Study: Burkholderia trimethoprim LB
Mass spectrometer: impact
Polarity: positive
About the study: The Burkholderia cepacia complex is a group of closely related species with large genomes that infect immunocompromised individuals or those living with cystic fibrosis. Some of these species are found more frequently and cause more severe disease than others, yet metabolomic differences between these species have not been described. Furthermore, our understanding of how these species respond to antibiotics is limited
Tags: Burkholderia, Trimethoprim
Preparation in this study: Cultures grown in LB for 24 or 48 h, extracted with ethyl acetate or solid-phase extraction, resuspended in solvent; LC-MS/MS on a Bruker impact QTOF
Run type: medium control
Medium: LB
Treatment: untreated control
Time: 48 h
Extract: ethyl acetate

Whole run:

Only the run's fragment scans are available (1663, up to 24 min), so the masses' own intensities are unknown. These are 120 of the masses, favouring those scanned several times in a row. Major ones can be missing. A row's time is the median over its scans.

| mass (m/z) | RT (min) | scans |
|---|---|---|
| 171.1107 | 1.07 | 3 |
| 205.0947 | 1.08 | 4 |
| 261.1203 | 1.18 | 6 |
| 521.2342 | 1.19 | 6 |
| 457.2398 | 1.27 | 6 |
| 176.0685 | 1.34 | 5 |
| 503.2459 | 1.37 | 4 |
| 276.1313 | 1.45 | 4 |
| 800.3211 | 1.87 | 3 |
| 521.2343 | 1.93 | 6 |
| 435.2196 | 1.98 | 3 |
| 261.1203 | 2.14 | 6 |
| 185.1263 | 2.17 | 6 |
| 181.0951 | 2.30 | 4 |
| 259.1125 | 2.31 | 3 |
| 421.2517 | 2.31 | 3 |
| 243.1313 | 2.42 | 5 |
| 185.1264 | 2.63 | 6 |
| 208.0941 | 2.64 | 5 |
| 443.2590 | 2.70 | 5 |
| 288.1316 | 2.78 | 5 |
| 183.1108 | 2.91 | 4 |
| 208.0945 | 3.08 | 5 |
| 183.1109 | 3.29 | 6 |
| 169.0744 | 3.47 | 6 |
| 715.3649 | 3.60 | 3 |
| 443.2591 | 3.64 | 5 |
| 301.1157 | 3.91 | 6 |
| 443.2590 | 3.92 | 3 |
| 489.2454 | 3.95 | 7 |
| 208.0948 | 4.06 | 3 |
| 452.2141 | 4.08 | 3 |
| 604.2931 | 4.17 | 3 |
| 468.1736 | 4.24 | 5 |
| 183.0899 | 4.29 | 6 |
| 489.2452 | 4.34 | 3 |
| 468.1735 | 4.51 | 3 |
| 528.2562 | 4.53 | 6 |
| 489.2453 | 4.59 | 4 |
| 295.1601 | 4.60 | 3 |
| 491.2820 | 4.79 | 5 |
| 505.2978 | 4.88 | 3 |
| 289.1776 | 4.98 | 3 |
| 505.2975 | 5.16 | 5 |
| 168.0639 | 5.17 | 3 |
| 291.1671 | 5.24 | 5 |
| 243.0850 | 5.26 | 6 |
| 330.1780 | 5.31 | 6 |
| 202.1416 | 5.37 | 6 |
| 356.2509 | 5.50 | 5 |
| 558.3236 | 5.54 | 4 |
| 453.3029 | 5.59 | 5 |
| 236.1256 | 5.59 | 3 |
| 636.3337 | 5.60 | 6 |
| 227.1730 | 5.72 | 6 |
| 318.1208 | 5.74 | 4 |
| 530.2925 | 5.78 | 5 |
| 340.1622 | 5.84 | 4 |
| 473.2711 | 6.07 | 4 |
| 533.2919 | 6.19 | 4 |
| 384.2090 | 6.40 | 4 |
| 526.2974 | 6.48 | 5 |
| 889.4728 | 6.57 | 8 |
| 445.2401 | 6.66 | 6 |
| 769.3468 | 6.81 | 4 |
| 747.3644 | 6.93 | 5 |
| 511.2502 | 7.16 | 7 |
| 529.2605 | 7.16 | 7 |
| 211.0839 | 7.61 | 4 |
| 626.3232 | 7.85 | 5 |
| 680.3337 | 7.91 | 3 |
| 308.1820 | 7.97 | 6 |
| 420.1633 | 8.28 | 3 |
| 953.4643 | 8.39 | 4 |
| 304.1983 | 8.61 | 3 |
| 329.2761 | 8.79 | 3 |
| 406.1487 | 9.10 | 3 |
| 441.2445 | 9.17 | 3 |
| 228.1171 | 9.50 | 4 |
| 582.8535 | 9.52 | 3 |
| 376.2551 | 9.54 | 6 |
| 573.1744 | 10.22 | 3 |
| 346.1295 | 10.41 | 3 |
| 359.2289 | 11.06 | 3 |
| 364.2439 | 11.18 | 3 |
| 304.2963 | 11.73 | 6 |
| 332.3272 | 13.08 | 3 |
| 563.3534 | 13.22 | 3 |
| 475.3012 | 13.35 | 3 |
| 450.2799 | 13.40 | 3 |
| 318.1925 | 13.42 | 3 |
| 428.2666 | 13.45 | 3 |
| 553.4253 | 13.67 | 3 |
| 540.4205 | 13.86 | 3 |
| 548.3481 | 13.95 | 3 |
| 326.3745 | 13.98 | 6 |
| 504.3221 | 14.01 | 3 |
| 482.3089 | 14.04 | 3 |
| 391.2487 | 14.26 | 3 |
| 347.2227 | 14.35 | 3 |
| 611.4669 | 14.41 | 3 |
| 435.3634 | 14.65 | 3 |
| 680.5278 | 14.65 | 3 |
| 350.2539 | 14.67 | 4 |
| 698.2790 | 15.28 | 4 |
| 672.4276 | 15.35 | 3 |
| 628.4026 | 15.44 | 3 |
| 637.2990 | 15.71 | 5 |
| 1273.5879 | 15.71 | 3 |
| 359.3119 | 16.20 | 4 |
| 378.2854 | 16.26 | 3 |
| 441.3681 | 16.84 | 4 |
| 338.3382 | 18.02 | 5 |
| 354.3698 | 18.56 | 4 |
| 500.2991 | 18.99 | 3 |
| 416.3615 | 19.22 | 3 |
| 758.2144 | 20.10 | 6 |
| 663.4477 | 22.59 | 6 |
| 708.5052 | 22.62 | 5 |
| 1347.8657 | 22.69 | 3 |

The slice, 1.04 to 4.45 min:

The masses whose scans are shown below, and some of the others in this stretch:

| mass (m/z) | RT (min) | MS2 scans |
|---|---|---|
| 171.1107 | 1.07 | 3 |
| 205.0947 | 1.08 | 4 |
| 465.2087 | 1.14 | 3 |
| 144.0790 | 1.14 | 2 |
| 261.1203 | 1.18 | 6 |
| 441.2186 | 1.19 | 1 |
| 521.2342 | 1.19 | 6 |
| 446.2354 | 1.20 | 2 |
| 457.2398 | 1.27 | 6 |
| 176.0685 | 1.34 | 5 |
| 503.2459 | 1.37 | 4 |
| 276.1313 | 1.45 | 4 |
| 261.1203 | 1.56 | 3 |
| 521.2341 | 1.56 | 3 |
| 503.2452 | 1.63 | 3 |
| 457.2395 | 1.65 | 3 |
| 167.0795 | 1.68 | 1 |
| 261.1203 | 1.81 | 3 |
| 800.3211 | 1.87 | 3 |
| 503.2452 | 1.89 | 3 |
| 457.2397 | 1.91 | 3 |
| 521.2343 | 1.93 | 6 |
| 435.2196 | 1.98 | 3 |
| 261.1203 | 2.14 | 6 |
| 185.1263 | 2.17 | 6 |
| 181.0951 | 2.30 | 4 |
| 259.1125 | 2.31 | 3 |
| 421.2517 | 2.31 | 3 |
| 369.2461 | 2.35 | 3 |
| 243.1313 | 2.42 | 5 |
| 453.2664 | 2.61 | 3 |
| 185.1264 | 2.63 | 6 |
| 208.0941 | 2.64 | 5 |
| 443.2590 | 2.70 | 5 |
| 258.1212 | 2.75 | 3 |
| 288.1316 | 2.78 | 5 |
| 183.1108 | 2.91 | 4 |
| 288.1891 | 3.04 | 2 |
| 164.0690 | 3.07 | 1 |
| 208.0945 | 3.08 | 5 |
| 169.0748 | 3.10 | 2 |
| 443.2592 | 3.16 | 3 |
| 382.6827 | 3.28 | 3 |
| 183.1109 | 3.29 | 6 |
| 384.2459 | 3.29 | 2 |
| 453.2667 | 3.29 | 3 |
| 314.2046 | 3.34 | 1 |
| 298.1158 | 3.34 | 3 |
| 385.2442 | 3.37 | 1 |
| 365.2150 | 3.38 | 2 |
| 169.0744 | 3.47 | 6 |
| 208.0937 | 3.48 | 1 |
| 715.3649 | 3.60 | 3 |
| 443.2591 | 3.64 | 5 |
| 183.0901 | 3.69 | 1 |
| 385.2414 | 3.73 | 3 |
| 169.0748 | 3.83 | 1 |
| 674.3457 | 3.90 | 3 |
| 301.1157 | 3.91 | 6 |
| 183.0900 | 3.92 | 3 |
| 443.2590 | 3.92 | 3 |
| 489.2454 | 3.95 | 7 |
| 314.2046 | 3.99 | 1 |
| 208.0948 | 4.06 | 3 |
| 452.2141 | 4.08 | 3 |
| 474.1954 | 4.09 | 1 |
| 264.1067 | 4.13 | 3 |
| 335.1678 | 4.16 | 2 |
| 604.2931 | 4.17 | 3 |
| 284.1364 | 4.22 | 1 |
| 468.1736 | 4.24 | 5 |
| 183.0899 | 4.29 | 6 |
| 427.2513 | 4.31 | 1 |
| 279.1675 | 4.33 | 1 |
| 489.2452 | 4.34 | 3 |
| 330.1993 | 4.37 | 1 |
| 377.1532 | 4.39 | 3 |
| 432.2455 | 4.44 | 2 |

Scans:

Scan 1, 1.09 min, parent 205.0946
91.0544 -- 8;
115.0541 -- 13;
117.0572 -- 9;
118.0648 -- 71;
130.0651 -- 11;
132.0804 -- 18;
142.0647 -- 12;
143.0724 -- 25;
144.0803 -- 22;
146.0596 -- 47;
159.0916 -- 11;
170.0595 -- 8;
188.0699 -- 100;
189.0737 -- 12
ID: The ion is C11H13N2O2+. Class: Indoles and derivatives.
Fragment ions: 188.0699 C11H10NO2+ (NH3 lost); 170.0595 C11H8NO+ (H2O + NH3 lost); 159.0916 C10H11N2+ (CH2O2 lost); 146.0596 C9H8NO+ (C2H5NO lost); 144.0803 C10H10N+ (CH3NO2 lost); 143.0724 C10H9N+•; 142.0647 C10H8N+ (CH5NO2 lost); 132.0804 C9H10N+ (C2H3NO2 lost); 130.0651 C9H8N+ (C2H5NO2 lost); 118.0648 C8H8N+ (C3H5NO2 lost); 115.0541 C9H7+ (C2H6N2O2 lost); 91.0544 C7H7+

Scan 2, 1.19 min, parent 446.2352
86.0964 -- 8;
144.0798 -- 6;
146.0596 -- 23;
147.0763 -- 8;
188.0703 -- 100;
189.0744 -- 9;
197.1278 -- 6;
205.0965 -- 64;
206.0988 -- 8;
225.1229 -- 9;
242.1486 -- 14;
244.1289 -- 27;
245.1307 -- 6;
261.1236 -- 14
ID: Ion C22H32N5O5+, likely [M+H]+ of C22H31N5O5; structure open.
Candidates for C22H31N5O5 [M+H]+, with the chance of each: CC(C)CC(NC(=O)C(N)CCC(N)=O)C(=O)NC(Cc1c[nH]c2ccccc12)C(=O)O 25%; CCC(C)C(NC(=O)C(N)CCC(N)=O)C(=O)NC(Cc1c[nH]c2ccccc12)C(=O)O 6%; CC(C)CC(N)C(=O)NC(CCC(N)=O)C(=O)NC(Cc1c[nH]c2ccccc12)C(=O)O 5%; other 64%
Fragment ions: 261.1236 C14H17N2O3+; 244.1289 C10H18N3O4+; 225.1229 C11H17N2O3+; 205.0965 C11H13N2O2+; 197.1278 C10H17N2O2+; 188.0703 C11H10NO2+; 147.0763 C5H11N2O3+; 146.0596 C9H8NO+; 144.0798 C10H10N+; 86.0964 C5H12N+

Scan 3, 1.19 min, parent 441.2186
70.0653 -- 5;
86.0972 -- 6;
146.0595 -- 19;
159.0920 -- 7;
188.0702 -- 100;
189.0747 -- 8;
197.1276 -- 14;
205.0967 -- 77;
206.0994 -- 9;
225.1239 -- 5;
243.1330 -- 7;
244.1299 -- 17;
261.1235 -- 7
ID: Formula candidates: C21H33N2O8+, score 0.50. Under C21H33N2O8+: fragments: 261.1235 C14H17N2O3+, 243.1330 C11H19N2O4+, 225.1239 C11H17N2O3+, 205.0967 C11H13N2O2+, 197.1276 C10H17N2O2+, 188.0702 C11H10NO2+, 159.0920 C10H11N2+, 146.0595 C9H8NO+, 86.0972 C5H12N+, 70.0653 C4H8N+.

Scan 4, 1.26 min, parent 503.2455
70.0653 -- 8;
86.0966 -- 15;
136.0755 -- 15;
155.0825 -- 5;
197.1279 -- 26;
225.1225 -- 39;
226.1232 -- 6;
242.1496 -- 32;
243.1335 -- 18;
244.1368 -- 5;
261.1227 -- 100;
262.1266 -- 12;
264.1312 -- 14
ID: Tentative composition C25H35N4O7+.
Fragment ions: 261.1227 C14H17N2O3+; 243.1335 C11H19N2O4+; 242.1496 C11H20N3O3+; 225.1225 C11H17N2O3+; 197.1279 C10H17N2O2+; 136.0755 C8H10NO+; 86.0966 C5H12N+; 70.0653 C4H8N+

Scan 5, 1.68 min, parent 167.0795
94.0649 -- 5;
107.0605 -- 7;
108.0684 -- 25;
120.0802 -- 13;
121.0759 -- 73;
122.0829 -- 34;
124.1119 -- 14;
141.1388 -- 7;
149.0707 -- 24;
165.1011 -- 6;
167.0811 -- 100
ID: Ion C8H11N2O2+, likely [M+H]+ of C8H10N2O2; structure open.
Fragment ions: 167.0811 C8H11N2O2+ precursor; 149.0707 C8H9N2O+ (H2O lost); 122.0829 C7H10N2+•; 121.0759 C7H9N2+ (CH2O2 lost); 108.0684 C6H8N2+•; 107.0605 C6H7N2+ (C2H4O2 lost); 94.0649 C6H8N+ (C2H3NO2 lost)

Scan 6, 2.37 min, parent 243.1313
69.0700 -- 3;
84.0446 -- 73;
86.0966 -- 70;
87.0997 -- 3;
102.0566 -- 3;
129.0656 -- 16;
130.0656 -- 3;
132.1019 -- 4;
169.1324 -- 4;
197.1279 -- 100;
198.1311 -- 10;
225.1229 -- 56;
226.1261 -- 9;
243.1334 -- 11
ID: Ion C11H19N2O4+, likely [M+H]+ of C11H18N2O4; structure open. Class: Carboxylic acids and derivatives.
Candidates for C11H18N2O4 [M+H]+, with the chance of each: 3-(5-butan-2-yl-3,6-dioxopiperazin-2-yl)propanoic acid, CCC(C)C1NC(=O)C(CCC(=O)O)NC1=O 7%; PyroglutamylIsoleucine, CCC(C)C(NC(=O)C1CCC(=O)N1)C(=O)O 6%; Pyroglutamylleucine, CC(C)CC(NC(=O)C1CCC(=O)N1)C(=O)O 5%; other 82%
Fragment ions: 243.1334 C11H19N2O4+ precursor; 225.1229 C11H17N2O3+ (H2O lost); 197.1279 C10H17N2O2+ (CH2O2 lost); 169.1324 C9H17N2O+ (C2H2O3 lost); 132.1019 C6H14NO2+; 129.0656 C5H9N2O2+; 86.0966 C5H12N+; 84.0446 C4H6NO+

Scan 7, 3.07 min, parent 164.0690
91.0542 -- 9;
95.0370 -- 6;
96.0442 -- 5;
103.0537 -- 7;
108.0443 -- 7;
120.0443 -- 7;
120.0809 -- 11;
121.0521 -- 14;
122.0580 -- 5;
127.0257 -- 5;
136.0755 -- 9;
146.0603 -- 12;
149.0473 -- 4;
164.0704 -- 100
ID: The ion is C9H10NO2+.
Fragment ions: 164.0704 C9H10NO2+ precursor; 149.0473 C8H7NO2+•; 146.0603 C9H8NO+ (H2O lost); 136.0755 C8H10NO+ (CO lost); 121.0521 C7H7NO+•; 120.0809 C8H10N+ (CO2 lost); 120.0443 C7H6NO+ (C2H4O lost); 108.0443 C6H6NO+ (C3H4O lost); 103.0537 C8H7+ (CH3NO2 lost); 96.0442 C5H6NO+ (C4H4O lost); 95.0370 C5H5NO+•; 91.0542 C7H7+ (C2H3NO2 lost)

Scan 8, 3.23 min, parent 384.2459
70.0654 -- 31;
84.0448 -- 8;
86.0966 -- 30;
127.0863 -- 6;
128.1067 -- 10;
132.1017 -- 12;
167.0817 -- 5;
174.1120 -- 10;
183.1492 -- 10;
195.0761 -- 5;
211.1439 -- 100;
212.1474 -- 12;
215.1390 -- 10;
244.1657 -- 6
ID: Formula candidates: C19H34N3O5+, score 0.68. The first would be C19H33N3O5 as [M+H]+. Under C19H34N3O5+: fragment formulas: 244.1657 C11H22N3O3+, 215.1390 C10H19N2O3+, 211.1439 C11H19N2O2+, 195.0761 C9H11N2O3+, 183.1492 C10H19N2O+, 174.1120 C8H16NO3+, 167.0817 C8H11N2O2+, 132.1017 C6H14NO2+, 128.1067 C7H14NO+, 127.0863 C6H11N2O+, 86.0966 C5H12N+, 84.0448 C4H6NO+, 70.0654 C4H8N+.

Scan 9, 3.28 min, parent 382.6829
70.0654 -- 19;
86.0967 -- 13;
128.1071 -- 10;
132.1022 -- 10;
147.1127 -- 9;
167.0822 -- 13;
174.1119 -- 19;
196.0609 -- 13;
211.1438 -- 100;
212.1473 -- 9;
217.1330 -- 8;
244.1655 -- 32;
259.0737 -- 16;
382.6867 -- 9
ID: Small ions: 147.1127 C6H15N2O2+, 132.1022 C6H14NO2+, 128.1071 C7H14NO+, 86.0967 C5H12N+, 70.0654 C4H8N+.

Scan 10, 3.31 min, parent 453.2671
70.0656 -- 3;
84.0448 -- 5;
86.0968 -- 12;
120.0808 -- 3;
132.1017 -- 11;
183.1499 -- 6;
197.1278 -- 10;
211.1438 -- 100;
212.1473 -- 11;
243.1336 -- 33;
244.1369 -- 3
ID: Tentative composition C22H37N4O6+.
Fragment ions: 243.1336 C11H19N2O4+; 211.1438 C11H19N2O2+; 197.1278 C10H17N2O2+; 183.1499 C10H19N2O+; 132.1017 C6H14NO2+; 86.0968 C5H12N+; 84.0448 C4H6NO+

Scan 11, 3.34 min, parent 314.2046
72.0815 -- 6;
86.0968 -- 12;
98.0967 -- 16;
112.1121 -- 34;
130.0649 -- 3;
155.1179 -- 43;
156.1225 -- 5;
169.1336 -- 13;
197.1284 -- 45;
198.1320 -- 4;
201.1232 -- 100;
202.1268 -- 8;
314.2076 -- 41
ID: Ion C15H28N3O4+, likely [M+H]+ of C15H27N3O4; structure open. Class: Carboxylic acids and derivatives.
Fragment ions: 314.2076 C15H28N3O4+ precursor; 201.1232 C9H17N2O3+; 197.1284 C10H17N2O2+; 169.1336 C9H17N2O+; 155.1179 C8H15N2O+; 112.1121 C7H14N+; 98.0967 C6H12N+; 86.0968 C5H12N+; 72.0815 C4H10N+

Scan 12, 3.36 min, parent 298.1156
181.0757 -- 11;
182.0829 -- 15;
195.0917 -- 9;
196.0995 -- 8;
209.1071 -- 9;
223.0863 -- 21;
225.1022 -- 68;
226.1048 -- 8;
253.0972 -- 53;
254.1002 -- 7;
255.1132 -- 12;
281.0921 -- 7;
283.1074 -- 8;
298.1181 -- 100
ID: Ion C16H16N3O3+, likely [M+H]+ of C16H15N3O3; structure open.
Fragment ions: 298.1181 C16H16N3O3+ precursor; 281.0921 C16H13N2O3+ (NH3 lost); 255.1132 C15H15N2O2+ (HNCO lost); 253.0972 C15H13N2O2+ (CH3NO lost); 225.1022 C14H13N2O+ (C2H3NO2 lost); 223.0863 C14H11N2O+ (C2H5NO2 lost); 209.1071 C14H13N2+ (C2H3NO3 lost); 196.0995 C13H12N2+•; 195.0917 C13H11N2+; 182.0829 C12H10N2+•; 181.0757 C12H9N2+

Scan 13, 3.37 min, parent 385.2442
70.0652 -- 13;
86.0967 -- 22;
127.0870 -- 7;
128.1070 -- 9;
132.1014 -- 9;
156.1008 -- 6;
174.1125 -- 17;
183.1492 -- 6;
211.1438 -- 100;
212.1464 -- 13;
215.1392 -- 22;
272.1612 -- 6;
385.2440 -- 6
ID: Formula candidates: C23H33N2O3+, score 0.73. The first would be C23H32N2O3 as [M+H]+. Under C23H33N2O3+: fragments: 215.1392 C10H19N2O3+, 211.1438 C11H19N2O2+, 183.1492 C10H19N2O+, 174.1125 C8H16NO3+, 156.1008 C8H14NO2+, 132.1014 C6H14NO2+, 128.1070 C7H14NO+, 127.0870 C6H11N2O+, 86.0967 C5H12N+, 70.0652 C4H8N+.

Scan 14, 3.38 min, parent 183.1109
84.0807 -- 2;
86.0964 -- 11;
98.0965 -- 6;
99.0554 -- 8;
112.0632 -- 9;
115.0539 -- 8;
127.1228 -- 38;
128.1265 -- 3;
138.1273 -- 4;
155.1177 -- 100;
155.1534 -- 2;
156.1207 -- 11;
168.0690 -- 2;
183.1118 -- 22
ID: Ion C9H15N2O2+, likely [M+H]+ of C9H14N2O2; structure open.
Candidates for C9H14N2O2 [M+H]+, with the chance of each: Cyclo(dehydroala-Leu), C=C1NC(=O)C(CC(C)C)NC1=O 25%; Brevibactin B, CC=C1NC(=O)C(C(C)C)NC1=O 4%; other 71%
Fragment ions: 183.1118 C9H15N2O2+ precursor; 155.1177 C8H15N2O+ (CO lost); 127.1228 C7H15N2+ (C2O2 lost); 99.0554 C4H7N2O+ (C5H8O lost); 98.0965 C6H12N+ (C3H3NO2 lost); 86.0964 C5H12N+ (C4H3NO2 lost)

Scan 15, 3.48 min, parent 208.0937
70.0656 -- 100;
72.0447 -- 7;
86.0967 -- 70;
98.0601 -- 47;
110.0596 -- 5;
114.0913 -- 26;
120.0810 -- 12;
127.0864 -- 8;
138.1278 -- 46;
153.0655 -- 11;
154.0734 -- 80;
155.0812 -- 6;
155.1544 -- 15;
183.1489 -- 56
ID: Small ions: 155.0812 C7H11N2O2+, 153.0655 C7H9N2O2+, 114.0913 C6H12NO+, 98.0601 C5H8NO+, 86.0967 C5H12N+, 72.0447 C3H6NO+, 70.0656 C4H8N+.

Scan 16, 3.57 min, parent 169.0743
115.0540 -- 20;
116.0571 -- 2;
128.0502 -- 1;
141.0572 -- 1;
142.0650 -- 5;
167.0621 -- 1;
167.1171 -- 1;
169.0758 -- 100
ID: Likely 5-Carboline, c1ccc2c(c1)[nH]c1ccncc12 or a close isomer (C11H8N2, [M+H]+). Class: Indoles and derivatives.
Fragment ions: 169.0758 C11H9N2+ precursor; 142.0650 C10H8N+ (HCN lost); 115.0540 C9H7+ (C2H2N2 lost)

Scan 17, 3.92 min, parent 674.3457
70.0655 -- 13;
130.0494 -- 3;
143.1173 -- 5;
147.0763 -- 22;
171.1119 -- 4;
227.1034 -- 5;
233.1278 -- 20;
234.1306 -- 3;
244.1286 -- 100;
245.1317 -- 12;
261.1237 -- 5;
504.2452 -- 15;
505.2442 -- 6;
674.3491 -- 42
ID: Tentatively CC(N)C(=O)NC(C(=O)N1CCCC1C(=O)NC(Cc1ccc(O)cc1)C(=O)N1CCCC1C(=O)NC(CCC(N)=O)C(=O)O)C(C)C or a related isomer (C32H47N7O9, [M+H]+).
Fragment ions: 674.3491 C32H48N7O9+ precursor; 505.2442 C27H37O9+; 504.2452 C24H34N5O7+; 261.1237 C14H17N2O3+; 244.1286 C10H18N3O4+; 233.1278 C13H17N2O2+; 227.1034 C11H11N6+; 171.1119 C8H15N2O2+; 147.0763 C5H11N2O3+; 143.1173 C7H15N2O+; 70.0655 C4H8N+

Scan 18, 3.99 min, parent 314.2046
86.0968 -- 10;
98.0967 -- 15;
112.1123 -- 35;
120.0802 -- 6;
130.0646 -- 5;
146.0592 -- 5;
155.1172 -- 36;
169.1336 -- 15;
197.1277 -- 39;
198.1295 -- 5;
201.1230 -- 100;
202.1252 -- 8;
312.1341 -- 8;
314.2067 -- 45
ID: The ion is C15H28N3O4+. Class: Carboxylic acids and derivatives.
Fragment ions: 314.2067 C15H28N3O4+ precursor; 201.1230 C9H17N2O3+; 197.1277 C10H17N2O2+; 169.1336 C9H17N2O+; 155.1172 C8H15N2O+; 146.0592 C9H8NO+; 130.0646 C9H8N+; 120.0802 C8H10N+; 112.1123 C7H14N+; 98.0967 C6H12N+; 86.0968 C5H12N+

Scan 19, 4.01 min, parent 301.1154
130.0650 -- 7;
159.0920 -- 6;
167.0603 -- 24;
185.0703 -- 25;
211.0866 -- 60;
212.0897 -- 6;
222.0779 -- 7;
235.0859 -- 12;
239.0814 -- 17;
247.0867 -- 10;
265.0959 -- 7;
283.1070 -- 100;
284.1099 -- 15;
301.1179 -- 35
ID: Tentatively 3,4,5-trihydroxy-1-(9H-pyrido[3,4-b]indol-1-yl)pentan-1-one, O=C(CC(O)C(O)CO)c1nccc2c1[nH]c1ccccc12 (C16H16N2O4, [M+H]+).
Candidates for C16H16N2O4 [M+H]+, with the chance of each: 3,4,5-trihydroxy-1-(9H-pyrido[3,4-b]indol-1-yl)pentan-1-one, O=C(CC(O)C(O)CO)c1nccc2c1[nH]c1ccccc12 54%; 3,4,5-trihydroxy-2-(9H-pyrido[3,4-b]indol-1-yl)pentanal, O=CC(c1nccc2c1[nH]c1ccccc12)C(O)C(O)CO 4%; other 42%
Fragment ions: 301.1179 C16H17N2O4+ precursor; 283.1070 C16H15N2O3+ (H2O lost); 265.0959 C16H13N2O2+ (2 H2O lost); 247.0867 C16H11N2O+ (3 H2O lost); 239.0814 C14H11N2O2+ (C2H6O2 lost); 235.0859 C15H11N2O+; 211.0866 C13H11N2O+ (C3H6O3 lost); 185.0703 C11H9N2O+; 167.0603 C11H7N2+; 159.0920 C10H11N2+; 130.0650 C9H8N+

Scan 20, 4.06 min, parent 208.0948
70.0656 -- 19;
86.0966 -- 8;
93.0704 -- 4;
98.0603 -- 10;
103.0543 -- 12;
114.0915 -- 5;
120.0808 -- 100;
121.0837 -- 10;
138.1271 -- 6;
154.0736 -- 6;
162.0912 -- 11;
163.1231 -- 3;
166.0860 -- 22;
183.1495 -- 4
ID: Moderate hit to N-acetylphenylalanine, CC(=O)NC(Cc1ccccc1)C(=O)O; C11H13NO3 as [M+H]+. The formula is firmer than the structure. Class: Organic acids and derivatives > Carboxylic acids and derivatives.
Fragment ions: 166.0860 C9H12NO2+ (C2H2O lost); 162.0912 C10H12NO+ (CH2O2 lost); 120.0808 C8H10N+ (C3H4O3 lost); 103.0543 C8H7+; 93.0704 C7H9+

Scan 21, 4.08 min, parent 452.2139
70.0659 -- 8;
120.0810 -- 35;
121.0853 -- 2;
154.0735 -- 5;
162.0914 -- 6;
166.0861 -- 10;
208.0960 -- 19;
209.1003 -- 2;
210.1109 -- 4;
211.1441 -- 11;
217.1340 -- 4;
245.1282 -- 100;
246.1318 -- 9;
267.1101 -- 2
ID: Tentative composition C25H30N3O5+.
Fragment ions: 245.1282 C14H17N2O2+; 217.1340 C13H17N2O+; 211.1441 C11H19N2O2+; 208.0960 C11H14NO3+; 166.0861 C9H12NO2+; 162.0914 C10H12NO+; 120.0810 C8H10N+; 70.0659 C4H8N+

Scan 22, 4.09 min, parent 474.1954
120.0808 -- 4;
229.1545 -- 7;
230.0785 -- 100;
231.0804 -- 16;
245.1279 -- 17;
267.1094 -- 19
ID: Formula candidates: C25H29N3NaO5+, score 0.18.

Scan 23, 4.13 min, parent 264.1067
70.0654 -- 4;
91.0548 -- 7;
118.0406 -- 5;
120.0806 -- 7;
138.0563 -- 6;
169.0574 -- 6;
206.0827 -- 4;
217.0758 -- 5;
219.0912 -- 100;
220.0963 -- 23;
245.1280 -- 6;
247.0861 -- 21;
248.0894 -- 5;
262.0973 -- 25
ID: Small ions: 120.0806 C8H10N+, 91.0548 C7H7+.

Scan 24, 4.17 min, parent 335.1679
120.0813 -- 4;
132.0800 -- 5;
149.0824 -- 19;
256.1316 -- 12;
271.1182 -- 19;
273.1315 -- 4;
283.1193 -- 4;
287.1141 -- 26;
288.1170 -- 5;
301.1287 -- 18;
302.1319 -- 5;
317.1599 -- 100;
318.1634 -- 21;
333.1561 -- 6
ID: Ion C16H23N4O4+, likely [M+H]+ of C16H22N4O4; structure open.
Fragment ions: 317.1599 C16H21N4O3+ (H2O lost); 301.1287 C15H17N4O3+; 287.1141 C14H15N4O3+; 283.1193 C15H15N4O2+; 271.1182 C14H15N4O2+; 256.1316 C14H16N4O+•; 149.0824 C7H9N4+; 132.0800 C9H10N+; 120.0813 C8H10N+

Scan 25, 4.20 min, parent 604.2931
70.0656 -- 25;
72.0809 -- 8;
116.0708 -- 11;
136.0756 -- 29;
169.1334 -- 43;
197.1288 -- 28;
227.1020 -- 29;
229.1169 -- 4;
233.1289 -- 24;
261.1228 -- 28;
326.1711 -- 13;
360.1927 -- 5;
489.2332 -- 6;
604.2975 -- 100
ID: Likely beta-casochemotide-1, CC(C)C(NC(=O)C1CCCN1C(=O)C(N)Cc1ccc(O)cc1)C(=O)NC(CCC(=O)O)C(=O)N1CCCC1C(=O)O or a close isomer (C29H41N5O9, [M+H]+). Class: Polypeptides.
Fragment ions: 604.2975 C29H42N5O9+ precursor; 489.2332 C24H33N4O7+; 326.1711 C15H24N3O5+; 261.1228 C14H17N2O3+; 233.1289 C13H17N2O2+; 229.1169 C8H15N5O3+•; 227.1020 C10H15N2O4+; 197.1288 C10H17N2O2+; 169.1334 C9H17N2O+; 136.0756 C8H10NO+; 116.0708 C5H10NO2+; 72.0809 C4H10N+; 70.0656 C4H8N+

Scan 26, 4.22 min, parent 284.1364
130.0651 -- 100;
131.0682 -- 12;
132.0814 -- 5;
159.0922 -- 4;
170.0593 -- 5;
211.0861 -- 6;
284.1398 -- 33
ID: cyclo(L-Trp-L-Pro), O=C1NC(Cc2c[nH]c3ccccc23)C(=O)N2CCCC12 or a close isomer (C16H17N3O2, [M+H]+). Class: Carboxylic acids and derivatives.
Fragment ions: 284.1398 C16H18N3O2+ precursor; 211.0861 C13H11N2O+ (C3H7NO lost); 170.0593 C11H8NO+; 132.0814 C9H10N+; 130.0651 C9H8N+

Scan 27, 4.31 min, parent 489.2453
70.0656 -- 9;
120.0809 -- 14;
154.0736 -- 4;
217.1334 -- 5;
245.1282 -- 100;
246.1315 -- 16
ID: The ion is C28H33N4O4+. Class: Carboxylic acids and derivatives.
Fragment ions: 245.1282 C14H17N2O2+; 217.1334 C13H17N2O+; 120.0809 C8H10N+; 70.0656 C4H8N+

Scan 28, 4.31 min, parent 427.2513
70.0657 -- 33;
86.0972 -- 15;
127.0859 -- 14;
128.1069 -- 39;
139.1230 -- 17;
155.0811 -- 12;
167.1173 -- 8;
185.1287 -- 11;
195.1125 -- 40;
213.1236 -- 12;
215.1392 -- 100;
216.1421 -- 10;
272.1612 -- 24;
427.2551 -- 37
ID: Ion C20H35N4O6+, likely [M+H]+ of C20H34N4O6; structure open. Class: Polypeptides.
Candidates for C20H34N4O6 [M+H]+, with the chance of each: CC(=O)NC(CC(C)C)C(=O)NCC(=O)N1CCCC1C(=O)NC(C(=O)O)C(C)C (in silico) 12%; other 88%
Fragment ions: 427.2551 C20H35N4O6+ precursor; 215.1392 C10H19N2O3+; 213.1236 C10H17N2O3+; 195.1125 C10H15N2O2+; 185.1287 C9H17N2O2+; 167.1173 C9H15N2O+; 155.0811 C7H11N2O2+; 139.1230 C8H15N2+; 128.1069 C7H14NO+; 127.0859 C6H11N2O+; 86.0972 C5H12N+; 70.0657 C4H8N+

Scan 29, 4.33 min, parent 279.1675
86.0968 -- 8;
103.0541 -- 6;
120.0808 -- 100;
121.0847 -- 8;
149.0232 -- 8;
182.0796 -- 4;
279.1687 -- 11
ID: Tentatively H-Phe-Leu-OH, CC(C)CC(NC(=O)C(N)Cc1ccccc1)C(=O)O or a related isomer (C15H22N2O3, [M+H]+). Class: Carboxylic acids and derivatives.
Fragment ions: 279.1687 C15H23N2O3+ precursor; 149.0232 C8H5O3+; 120.0808 C8H10N+; 103.0541 C8H7+; 86.0968 C5H12N+

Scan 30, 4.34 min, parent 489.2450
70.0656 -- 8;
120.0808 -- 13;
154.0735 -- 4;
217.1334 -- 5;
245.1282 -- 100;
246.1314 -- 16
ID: The ion is C28H33N4O4+. Class: Carboxylic acids and derivatives.
Fragment ions: 245.1282 C14H17N2O2+; 217.1334 C13H17N2O+; 120.0808 C8H10N+; 70.0656 C4H8N+

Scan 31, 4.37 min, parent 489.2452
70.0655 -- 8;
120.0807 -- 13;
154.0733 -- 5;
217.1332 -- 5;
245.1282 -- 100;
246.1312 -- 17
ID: The ion is C28H33N4O4+. Class: Carboxylic acids and derivatives.
Fragment ions: 245.1282 C14H17N2O2+; 217.1332 C13H17N2O+; 120.0807 C8H10N+; 70.0655 C4H8N+

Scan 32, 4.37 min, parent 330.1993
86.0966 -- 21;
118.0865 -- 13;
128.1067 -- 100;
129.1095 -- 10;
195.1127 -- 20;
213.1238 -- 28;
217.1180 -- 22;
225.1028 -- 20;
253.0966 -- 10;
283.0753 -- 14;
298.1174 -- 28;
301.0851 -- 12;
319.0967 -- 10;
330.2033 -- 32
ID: Ion C15H28N3O5+, likely [M+H]+ of C15H27N3O5; structure open. Class: Carboxylic acids and derivatives.
Fragment ions: 330.2033 C15H28N3O5+ precursor; 217.1180 C9H17N2O4+; 213.1238 C10H17N2O3+; 195.1127 C10H15N2O2+; 128.1067 C7H14NO+; 118.0865 C5H12NO2+; 86.0966 C5H12N+

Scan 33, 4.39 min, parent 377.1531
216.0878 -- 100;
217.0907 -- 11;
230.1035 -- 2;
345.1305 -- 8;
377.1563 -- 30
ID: Ion C16H21N6O5+, likely [M+H]+ of C16H20N6O5; structure open.
Candidates for C16H20N6O5 [M+H]+, with the chance of each: COC(=O)NC(CCc1c(C)nc2n(C)c3nc[nH]c3c(=O)n12)C(=O)OC 48%; other 52%
Fragment ions: 377.1563 C16H21N6O5+ precursor; 345.1305 C15H17N6O4+ (CH4O lost); 216.0878 C10H10N5O+

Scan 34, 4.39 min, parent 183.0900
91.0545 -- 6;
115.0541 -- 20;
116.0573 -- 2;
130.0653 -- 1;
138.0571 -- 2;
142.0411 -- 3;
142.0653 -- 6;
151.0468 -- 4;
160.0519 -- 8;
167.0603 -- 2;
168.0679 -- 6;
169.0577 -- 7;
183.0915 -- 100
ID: [M+H]+ of C12H10N2: Harman, Cc1nccc2c1[nH]c1ccccc12. Class: Harmala alkaloids.
Candidates for C12H10N2 [M+H]+, with the chance of each: Harman, Cc1nccc2c1[nH]c1ccccc12 92%; other 8%
Fragment ions: 183.0915 C12H11N2+ precursor; 168.0679 C11H8N2+•; 167.0603 C11H7N2+ (CH4 lost); 142.0653 C10H8N+ (C2H3N lost); 130.0653 C9H8N+ (C3H3N lost); 115.0541 C9H7+ (C3H4N2 lost); 91.0545 C7H7+ (C5H4N2 lost)

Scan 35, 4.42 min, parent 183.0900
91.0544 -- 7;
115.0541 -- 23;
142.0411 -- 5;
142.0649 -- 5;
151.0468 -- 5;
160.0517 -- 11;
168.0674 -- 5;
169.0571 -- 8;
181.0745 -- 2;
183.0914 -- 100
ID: [M+H]+ of C12H10N2: Harman, Cc1nccc2c1[nH]c1ccccc12. Class: Harmala alkaloids.
Candidates for C12H10N2 [M+H]+, with the chance of each: Harman, Cc1nccc2c1[nH]c1ccccc12 92%; other 8%
Fragment ions: 183.0914 C12H11N2+ precursor; 168.0674 C11H8N2+•; 142.0649 C10H8N+ (C2H3N lost); 115.0541 C9H7+ (C3H4N2 lost); 91.0544 C7H7+ (C5H4N2 lost)

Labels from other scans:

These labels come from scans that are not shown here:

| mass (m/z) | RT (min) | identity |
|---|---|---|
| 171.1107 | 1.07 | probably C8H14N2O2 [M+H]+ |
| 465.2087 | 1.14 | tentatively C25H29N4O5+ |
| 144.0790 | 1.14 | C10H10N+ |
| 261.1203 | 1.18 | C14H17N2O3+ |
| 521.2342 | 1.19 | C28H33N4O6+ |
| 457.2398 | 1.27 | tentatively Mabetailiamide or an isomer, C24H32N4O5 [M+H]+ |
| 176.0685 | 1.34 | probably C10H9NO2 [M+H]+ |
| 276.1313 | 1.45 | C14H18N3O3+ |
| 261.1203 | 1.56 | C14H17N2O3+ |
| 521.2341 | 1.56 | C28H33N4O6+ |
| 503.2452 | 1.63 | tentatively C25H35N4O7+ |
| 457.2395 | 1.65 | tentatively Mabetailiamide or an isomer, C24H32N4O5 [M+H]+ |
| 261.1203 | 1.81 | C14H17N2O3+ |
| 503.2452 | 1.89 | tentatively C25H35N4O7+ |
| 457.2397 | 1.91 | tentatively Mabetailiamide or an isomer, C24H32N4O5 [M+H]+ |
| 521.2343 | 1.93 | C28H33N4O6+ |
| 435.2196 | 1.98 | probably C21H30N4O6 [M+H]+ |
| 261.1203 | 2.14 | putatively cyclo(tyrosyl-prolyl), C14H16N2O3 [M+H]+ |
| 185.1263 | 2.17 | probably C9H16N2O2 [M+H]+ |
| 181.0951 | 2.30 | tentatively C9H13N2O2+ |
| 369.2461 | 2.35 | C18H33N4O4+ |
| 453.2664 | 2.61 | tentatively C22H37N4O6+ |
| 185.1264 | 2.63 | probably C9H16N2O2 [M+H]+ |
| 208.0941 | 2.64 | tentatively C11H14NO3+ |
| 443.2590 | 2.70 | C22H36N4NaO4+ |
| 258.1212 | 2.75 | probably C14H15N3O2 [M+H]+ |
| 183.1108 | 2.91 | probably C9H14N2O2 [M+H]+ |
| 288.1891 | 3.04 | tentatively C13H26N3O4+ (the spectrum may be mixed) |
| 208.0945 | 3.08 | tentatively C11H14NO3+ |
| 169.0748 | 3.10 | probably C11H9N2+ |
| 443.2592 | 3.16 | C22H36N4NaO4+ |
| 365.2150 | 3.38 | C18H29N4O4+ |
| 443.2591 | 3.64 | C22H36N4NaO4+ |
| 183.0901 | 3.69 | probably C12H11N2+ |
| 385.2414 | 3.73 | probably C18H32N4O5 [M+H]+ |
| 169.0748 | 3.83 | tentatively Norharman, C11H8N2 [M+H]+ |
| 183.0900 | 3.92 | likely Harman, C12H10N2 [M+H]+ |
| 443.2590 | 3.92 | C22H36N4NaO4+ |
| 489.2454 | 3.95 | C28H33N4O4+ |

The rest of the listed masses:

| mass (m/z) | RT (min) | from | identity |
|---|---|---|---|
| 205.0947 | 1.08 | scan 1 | C11H13N2O2+ |
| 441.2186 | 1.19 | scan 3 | no label |
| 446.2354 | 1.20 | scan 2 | probably C22H31N5O5 [M+H]+ |
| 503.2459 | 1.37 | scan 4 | tentatively C25H35N4O7+ |
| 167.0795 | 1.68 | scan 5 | probably C8H10N2O2 [M+H]+ |
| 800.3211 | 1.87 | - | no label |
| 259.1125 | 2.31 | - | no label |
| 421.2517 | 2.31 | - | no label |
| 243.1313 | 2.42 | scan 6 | probably C11H18N2O4 [M+H]+ |
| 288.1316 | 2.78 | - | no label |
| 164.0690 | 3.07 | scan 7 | C9H10NO2+ |
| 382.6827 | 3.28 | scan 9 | no label |
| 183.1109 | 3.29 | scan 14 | probably C9H14N2O2 [M+H]+ |
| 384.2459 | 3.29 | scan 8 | no label |
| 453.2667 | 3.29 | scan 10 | tentatively C22H37N4O6+ |
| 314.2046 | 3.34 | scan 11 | probably C15H27N3O4 [M+H]+ |
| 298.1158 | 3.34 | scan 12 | probably C16H15N3O3 [M+H]+ |
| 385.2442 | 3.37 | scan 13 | no label |
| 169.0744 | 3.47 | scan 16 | likely 5-Carboline or an isomer, C11H8N2 [M+H]+ |
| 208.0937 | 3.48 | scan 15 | no label |
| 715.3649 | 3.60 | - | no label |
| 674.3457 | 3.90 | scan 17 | tentatively CC(N)C(=O)NC(C(=O)N1CCCC1C(=O)NC(Cc1ccc(O)cc1)C(=O)N1CCCC1C(=O)NC(CCC(N)=O)C(=O)O)C(C)C or an isomer, C32H47N7O9 [M+H]+ |
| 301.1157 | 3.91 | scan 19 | tentatively 3,4,5-trihydroxy-1-(9H-pyrido[3,4-b]indol-1-yl)pentan-1-one, C16H16N2O4 [M+H]+ |
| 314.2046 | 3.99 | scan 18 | C15H28N3O4+ |
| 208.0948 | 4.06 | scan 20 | tentatively N-acetylphenylalanine or an isomer, C11H13NO3 [M+H]+ |
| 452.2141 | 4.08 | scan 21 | tentatively C25H30N3O5+ |
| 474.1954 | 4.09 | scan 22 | no label |
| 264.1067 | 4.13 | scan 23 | no label |
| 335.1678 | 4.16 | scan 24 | probably C16H22N4O4 [M+H]+ |
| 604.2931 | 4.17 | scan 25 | likely beta-casochemotide-1 or an isomer, C29H41N5O9 [M+H]+ |
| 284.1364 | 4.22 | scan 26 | cyclo(L-Trp-L-Pro) or an isomer, C16H17N3O2 [M+H]+ |
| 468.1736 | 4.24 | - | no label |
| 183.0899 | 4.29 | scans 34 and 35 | Harman, C12H10N2 [M+H]+ |
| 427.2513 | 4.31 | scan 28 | probably C20H34N4O6 [M+H]+ |
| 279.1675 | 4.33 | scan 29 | tentatively H-Phe-Leu-OH or an isomer, C15H22N2O3 [M+H]+ |
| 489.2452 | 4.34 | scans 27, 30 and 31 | C28H33N4O4+ |
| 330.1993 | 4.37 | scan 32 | probably C15H27N3O5 [M+H]+ |
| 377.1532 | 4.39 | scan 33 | probably C16H20N6O5 [M+H]+ |
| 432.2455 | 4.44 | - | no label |